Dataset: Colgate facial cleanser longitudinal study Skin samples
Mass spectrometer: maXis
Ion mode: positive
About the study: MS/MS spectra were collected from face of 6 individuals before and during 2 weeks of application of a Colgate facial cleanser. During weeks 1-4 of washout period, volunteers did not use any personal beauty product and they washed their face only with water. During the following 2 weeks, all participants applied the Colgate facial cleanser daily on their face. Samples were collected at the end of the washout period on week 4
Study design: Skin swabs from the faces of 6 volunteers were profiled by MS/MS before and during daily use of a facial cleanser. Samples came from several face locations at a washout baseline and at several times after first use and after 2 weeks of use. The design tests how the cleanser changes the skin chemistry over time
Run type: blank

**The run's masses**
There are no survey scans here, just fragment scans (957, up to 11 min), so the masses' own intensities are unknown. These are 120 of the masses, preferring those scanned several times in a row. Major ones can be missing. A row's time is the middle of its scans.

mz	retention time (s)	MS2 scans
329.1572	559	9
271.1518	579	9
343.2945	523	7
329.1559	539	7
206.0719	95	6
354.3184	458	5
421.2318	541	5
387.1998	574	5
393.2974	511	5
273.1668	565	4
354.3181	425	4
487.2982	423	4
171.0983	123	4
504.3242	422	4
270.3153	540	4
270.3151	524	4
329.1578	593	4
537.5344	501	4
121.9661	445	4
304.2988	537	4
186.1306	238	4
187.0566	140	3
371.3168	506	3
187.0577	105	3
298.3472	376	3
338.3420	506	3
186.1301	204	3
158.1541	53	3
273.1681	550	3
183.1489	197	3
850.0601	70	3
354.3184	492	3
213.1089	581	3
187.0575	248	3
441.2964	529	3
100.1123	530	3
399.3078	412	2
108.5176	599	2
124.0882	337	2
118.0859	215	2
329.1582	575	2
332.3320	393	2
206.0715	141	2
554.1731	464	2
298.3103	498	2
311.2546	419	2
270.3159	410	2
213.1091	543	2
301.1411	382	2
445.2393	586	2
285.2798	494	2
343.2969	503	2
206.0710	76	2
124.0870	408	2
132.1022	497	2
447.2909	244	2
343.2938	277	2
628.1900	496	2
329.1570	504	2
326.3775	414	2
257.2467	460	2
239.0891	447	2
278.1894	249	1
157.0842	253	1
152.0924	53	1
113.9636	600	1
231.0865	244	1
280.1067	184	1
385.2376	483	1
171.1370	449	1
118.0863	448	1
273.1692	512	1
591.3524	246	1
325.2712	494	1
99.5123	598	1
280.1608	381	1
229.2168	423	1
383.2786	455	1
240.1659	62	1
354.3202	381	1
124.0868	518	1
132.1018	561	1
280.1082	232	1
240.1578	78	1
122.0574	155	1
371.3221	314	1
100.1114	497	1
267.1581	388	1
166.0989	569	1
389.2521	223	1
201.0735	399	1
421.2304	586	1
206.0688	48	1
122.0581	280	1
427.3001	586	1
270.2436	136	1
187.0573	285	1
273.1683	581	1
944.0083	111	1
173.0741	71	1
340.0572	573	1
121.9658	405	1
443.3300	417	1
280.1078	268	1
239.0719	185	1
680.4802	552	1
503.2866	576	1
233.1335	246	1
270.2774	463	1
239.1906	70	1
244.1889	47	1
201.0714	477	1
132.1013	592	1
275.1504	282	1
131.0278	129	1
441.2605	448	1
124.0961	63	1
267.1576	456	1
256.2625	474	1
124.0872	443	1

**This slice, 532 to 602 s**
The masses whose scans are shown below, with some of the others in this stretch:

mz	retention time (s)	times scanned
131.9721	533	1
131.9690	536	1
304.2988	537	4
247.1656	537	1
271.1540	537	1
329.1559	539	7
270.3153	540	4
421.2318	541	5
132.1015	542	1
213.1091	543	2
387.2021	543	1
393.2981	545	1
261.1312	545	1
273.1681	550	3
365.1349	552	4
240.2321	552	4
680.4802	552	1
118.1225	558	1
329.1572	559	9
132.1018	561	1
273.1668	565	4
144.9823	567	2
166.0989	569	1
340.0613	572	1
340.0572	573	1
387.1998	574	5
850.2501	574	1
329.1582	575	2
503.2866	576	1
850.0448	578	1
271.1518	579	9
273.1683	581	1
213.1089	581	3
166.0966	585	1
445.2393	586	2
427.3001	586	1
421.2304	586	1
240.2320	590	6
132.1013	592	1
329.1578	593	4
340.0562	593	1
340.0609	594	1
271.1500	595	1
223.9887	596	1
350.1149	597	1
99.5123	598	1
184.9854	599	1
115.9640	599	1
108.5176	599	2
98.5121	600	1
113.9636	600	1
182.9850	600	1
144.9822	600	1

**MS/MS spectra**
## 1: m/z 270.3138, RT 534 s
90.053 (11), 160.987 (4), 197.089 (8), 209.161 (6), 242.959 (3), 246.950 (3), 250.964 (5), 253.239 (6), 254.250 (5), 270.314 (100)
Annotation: Best ion formula, uncertain: C18H40N+. A better scan would help confirm this.

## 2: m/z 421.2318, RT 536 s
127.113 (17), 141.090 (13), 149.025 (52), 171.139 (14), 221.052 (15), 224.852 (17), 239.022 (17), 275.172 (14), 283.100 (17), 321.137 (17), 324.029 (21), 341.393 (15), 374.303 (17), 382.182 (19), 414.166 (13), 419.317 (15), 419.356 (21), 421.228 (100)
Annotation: Best ion formula, uncertain: C18H39NaO7P+. Another ion of the same compound would help confirm this. Some main peaks are unassigned, so the spectrum may be mixed.

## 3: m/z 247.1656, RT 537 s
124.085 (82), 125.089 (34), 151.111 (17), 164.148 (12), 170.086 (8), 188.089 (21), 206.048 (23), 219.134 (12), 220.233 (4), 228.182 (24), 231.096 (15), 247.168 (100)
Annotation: Composition C12H19N6+; not identified further. A better scan would help confirm this.

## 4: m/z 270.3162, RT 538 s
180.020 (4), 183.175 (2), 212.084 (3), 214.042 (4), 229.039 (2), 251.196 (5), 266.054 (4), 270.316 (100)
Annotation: Best ion formula, uncertain: C18H40N+.

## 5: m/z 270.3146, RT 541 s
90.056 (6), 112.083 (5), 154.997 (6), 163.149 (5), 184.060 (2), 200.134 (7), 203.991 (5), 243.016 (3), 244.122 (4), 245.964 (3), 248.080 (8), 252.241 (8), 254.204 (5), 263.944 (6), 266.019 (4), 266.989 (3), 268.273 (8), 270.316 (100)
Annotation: Best ion formula, uncertain: C18H40N+.

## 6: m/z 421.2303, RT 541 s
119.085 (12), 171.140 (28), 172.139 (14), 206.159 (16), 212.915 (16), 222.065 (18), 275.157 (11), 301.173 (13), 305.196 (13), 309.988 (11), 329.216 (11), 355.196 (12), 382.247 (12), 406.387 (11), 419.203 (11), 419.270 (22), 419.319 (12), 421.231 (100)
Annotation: Best ion formula, uncertain: C18H39NaO7P+. Another ion of the same compound would help confirm this.

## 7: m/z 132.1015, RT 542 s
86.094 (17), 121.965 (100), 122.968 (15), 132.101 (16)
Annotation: Best ion formula, uncertain: C6H14NO2+. A better scan would help confirm this. Some main peaks are unassigned, so the spectrum may be mixed.

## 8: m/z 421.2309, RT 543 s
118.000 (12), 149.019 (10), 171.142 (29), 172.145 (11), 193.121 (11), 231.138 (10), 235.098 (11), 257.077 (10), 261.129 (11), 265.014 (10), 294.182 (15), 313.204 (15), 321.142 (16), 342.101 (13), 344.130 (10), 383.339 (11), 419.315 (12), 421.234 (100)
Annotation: Best ion formula, uncertain: C18H39NaO7P+. Another ion of the same compound would help confirm this.

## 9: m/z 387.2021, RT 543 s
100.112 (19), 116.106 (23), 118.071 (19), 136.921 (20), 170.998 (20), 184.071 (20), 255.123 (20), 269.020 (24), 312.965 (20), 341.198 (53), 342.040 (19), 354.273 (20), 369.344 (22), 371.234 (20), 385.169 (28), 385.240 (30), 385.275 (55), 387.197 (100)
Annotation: Neutral losses: CH2O2 to 341.198. Small ions: 100.112 C6H14N+. No formula scored well. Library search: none.

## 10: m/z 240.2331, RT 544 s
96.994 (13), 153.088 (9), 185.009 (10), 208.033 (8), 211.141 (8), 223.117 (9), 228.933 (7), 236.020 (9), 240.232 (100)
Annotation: Best ion formula, uncertain: C15H30NO+. A better scan would help confirm this.

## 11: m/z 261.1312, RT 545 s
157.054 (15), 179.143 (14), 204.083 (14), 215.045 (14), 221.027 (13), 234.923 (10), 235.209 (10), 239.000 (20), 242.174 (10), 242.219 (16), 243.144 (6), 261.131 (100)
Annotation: Best ion formula, uncertain: C12H21O6+. A better scan would help confirm this.

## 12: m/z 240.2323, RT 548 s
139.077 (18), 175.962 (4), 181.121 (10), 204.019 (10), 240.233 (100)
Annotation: Best ion formula, uncertain: C15H30NO+. A better scan would help confirm this.

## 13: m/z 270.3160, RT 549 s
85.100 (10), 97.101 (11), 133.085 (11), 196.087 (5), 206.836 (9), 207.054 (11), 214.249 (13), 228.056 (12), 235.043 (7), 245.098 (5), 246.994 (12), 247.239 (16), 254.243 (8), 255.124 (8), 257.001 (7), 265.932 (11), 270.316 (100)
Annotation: Best ion formula, uncertain: C18H40N+. A better scan would help confirm this.

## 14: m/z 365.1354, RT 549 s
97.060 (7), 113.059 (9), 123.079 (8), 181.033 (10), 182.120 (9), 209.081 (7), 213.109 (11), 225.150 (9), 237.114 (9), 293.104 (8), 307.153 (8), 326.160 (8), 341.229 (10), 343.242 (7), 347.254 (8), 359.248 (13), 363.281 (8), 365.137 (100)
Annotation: Best ion formula, uncertain: C20H22NaO5+. A better scan would help confirm this.

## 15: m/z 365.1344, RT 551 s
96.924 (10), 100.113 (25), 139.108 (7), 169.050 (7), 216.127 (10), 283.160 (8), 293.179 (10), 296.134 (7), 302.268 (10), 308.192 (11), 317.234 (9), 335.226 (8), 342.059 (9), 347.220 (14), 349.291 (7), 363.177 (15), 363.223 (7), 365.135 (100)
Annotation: Best ion formula, uncertain: C20H22NaO5+. A better scan would help confirm this.

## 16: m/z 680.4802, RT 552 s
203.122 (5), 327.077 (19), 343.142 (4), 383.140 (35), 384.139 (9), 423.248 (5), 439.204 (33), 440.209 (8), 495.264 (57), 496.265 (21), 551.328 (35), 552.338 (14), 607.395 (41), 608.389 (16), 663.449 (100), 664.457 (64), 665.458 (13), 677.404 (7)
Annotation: [M+NH4]+ of C42H63O4P, probably Tris(2,4-di-tert-butylphenyl)phosphate, CC(C)(C)c1ccc(OP(=O)(Oc2ccc(C(C)(C)C)cc2C(C)(C)C)Oc2ccc(C(C)(C)C)cc2C(C)(C)C)c(C(C)(C)C)c1. Confidence 0.76.
Chance of each structure for C42H63O4P [M+NH4]+: Tris(2,4-di-tert-butylphenyl)phosphate, CC(C)(C)c1ccc(OP(=O)(Oc2ccc(C(C)(C)C)cc2C(C)(C)C)Oc2ccc(C(C)(C)C)cc2C(C)(C)C)c(C(C)(C)C)c1 0.76 | other 0.24
Annotated peaks: 663.449: C42H64O4P+ loss of NH3 | 608.389: C37H55NO4P+ loss of C5H12 | 551.328: C34H48O4P+ | 495.264: C30H40O4P+ | 439.204: C26H32O4P+ | 383.140: C22H24O4P+

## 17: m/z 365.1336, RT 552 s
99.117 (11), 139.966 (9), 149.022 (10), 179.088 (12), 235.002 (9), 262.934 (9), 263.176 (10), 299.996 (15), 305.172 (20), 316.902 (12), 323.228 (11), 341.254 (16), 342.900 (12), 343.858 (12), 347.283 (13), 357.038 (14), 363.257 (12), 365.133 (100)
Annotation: Best ion formula, uncertain: C20H22NaO5+. A better scan would help confirm this. Some main peaks are unassigned, so the spectrum may be mixed.

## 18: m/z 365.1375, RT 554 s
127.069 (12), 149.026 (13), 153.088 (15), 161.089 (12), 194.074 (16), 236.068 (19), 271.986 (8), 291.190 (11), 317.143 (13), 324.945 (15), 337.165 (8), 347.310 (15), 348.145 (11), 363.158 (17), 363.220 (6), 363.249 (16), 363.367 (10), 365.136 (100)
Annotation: Best ion formula, uncertain: C20H22NaO5+. Another ion of the same compound would help confirm this.

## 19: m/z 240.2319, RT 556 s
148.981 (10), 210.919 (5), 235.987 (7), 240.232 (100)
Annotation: Best ion formula, uncertain: C15H30NO+.

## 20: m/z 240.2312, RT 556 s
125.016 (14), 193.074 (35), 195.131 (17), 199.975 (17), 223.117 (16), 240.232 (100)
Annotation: Best ion formula, uncertain: C15H30NO+. A better scan would help confirm this.

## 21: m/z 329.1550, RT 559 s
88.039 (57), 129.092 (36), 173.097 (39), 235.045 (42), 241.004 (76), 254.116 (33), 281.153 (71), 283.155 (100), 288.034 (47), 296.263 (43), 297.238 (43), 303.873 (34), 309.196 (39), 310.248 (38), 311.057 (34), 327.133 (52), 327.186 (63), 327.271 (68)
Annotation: Neutral losses: CH4S to 281.153. Small ions: 129.092 C7H13O2+, 88.039 C3H6NO2+. No formula scored well. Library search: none.

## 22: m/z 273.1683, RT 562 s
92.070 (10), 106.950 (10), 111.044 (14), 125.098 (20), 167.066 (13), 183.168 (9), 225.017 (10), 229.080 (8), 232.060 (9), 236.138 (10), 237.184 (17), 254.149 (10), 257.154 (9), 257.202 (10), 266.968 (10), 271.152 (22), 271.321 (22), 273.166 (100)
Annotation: Small ions: 92.070 C3H10NO2+. No formula scored well. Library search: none.

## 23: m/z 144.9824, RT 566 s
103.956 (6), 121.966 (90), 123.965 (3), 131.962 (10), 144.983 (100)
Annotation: Best ion formula, uncertain: C5H2N2NaS+. A better scan would help confirm this. Some main peaks are unassigned, so the spectrum may be mixed.

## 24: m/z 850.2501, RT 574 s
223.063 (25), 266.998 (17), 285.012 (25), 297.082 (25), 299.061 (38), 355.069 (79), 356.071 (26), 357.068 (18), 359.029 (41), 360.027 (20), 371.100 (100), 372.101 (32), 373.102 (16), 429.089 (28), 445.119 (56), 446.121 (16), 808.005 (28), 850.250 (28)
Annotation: No formula scored well. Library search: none.

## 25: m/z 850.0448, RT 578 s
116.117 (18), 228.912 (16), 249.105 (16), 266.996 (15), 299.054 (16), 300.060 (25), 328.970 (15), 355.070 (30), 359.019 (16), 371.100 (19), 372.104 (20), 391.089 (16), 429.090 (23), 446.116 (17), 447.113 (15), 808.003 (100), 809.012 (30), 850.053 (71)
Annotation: Neutral losses: C3H6 to 808.003. Small ions: 116.117 C5H14N3+. No formula scored well. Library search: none.

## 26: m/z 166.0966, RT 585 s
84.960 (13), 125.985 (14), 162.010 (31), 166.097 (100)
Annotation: Best ion formula, uncertain: C8H12N3O+. A better scan would help confirm this.

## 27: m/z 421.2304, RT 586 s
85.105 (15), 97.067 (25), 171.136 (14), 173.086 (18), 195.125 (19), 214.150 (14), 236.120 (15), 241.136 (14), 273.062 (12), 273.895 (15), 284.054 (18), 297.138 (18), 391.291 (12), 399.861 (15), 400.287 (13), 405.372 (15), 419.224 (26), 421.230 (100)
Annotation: Best ion formula, uncertain: C18H39NaO7P+. Another ion of the same compound would help confirm this. Some main peaks are unassigned, so the spectrum may be mixed.

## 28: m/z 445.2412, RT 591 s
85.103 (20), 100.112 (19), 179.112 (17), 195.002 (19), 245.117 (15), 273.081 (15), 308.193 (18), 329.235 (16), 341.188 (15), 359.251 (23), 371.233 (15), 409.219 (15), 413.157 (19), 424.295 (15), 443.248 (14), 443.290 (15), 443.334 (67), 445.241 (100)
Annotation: Neutral losses: 2 H2O to 409.219. Small ions: 100.112 C6H14N+. No formula scored well. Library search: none.

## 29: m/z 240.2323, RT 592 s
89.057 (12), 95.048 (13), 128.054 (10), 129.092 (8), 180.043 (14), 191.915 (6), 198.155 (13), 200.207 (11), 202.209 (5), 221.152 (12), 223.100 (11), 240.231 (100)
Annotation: Best ion formula, uncertain: C15H30NO+. A better scan would help confirm this.

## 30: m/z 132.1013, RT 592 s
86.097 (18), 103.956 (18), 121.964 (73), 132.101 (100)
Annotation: C6H14NO2+; most likely C6H13NO2 as [M+H]+. No structure assigned.

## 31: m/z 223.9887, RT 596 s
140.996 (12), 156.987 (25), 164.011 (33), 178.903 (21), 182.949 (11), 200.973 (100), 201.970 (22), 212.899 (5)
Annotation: Likely inorganic or metal-containing ion. A better scan would help confirm this. Confidence 0.65.

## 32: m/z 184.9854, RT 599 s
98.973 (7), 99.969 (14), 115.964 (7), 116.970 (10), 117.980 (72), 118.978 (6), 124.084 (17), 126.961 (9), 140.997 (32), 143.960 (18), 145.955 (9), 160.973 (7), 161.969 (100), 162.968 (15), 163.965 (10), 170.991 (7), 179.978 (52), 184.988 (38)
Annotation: Likely inorganic or metal-containing ion. Confidence 0.80.

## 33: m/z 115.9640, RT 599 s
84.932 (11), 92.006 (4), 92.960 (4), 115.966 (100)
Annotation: Likely inorganic or metal-containing ion. A better scan would help confirm this. Confidence 0.72.

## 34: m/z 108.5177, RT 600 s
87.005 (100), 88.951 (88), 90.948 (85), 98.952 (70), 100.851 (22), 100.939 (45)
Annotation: Likely inorganic or metal-containing ion. Confidence 0.80.

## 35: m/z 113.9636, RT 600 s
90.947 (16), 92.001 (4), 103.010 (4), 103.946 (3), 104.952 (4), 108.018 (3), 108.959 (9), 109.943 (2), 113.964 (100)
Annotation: Likely inorganic or metal-containing ion. Confidence 0.80.

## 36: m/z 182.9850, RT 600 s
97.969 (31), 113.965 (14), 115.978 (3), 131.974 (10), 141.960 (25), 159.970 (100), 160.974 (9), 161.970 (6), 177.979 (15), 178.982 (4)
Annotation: Likely inorganic or metal-containing ion. Confidence 0.80.

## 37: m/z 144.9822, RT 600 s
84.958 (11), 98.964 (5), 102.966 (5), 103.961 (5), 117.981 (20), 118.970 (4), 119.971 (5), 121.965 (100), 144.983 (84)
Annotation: Likely inorganic or metal-containing ion. Confidence 0.80.

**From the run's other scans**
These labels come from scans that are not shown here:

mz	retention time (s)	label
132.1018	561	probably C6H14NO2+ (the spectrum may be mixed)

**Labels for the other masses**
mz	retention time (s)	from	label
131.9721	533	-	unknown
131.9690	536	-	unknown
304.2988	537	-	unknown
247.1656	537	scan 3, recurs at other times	probably C12H19N6+ (perhaps background, or a peak's tail)
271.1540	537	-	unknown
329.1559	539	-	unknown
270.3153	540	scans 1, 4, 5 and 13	tentatively C18H40N+
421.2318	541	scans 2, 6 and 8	tentatively C18H39NaO7P+ (the spectrum may be mixed)
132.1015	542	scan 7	tentatively C6H14NO2+ (the spectrum may be mixed)
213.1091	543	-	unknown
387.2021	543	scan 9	unknown
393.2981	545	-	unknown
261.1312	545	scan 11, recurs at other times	tentatively C12H21O6+ (perhaps background, or a peak's tail)
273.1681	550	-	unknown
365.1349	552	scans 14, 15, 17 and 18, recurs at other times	tentatively C20H22NaO5+ (perhaps background, or a peak's tail)
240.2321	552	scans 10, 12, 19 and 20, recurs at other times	tentatively C15H30NO+ (perhaps background, or a peak's tail)
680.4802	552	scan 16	likely Tris(2,4-di-tert-butylphenyl)phosphate, C42H63O4P [M+NH4]+, usually a lab contaminant
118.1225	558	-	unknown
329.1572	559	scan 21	unknown
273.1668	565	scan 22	unknown
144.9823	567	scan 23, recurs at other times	tentatively C5H2N2NaS+ (the spectrum may be mixed) (perhaps background, or a peak's tail)
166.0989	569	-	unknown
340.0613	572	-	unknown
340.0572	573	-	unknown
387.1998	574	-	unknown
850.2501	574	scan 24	unknown
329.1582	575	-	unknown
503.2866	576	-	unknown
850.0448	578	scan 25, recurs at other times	unknown (perhaps background, or a peak's tail)
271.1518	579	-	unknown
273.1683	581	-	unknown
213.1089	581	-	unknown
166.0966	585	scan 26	tentatively C8H12N3O+
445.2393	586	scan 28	unknown
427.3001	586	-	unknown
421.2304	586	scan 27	tentatively C18H39NaO7P+ (the spectrum may be mixed)
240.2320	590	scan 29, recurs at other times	tentatively C15H30NO+ (perhaps background, or a peak's tail)
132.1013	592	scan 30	probably C6H13NO2 [M+H]+
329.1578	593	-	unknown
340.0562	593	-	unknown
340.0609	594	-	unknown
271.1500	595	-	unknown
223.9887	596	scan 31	probably an inorganic or metal-containing ion
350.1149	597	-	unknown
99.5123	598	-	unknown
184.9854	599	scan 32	probably an inorganic or metal-containing ion
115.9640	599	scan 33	probably an inorganic or metal-containing ion
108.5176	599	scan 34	probably an inorganic or metal-containing ion
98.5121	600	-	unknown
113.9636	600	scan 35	probably an inorganic or metal-containing ion
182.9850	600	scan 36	probably an inorganic or metal-containing ion
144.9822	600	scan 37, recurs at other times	probably an inorganic or metal-containing ion (perhaps background, or a peak's tail)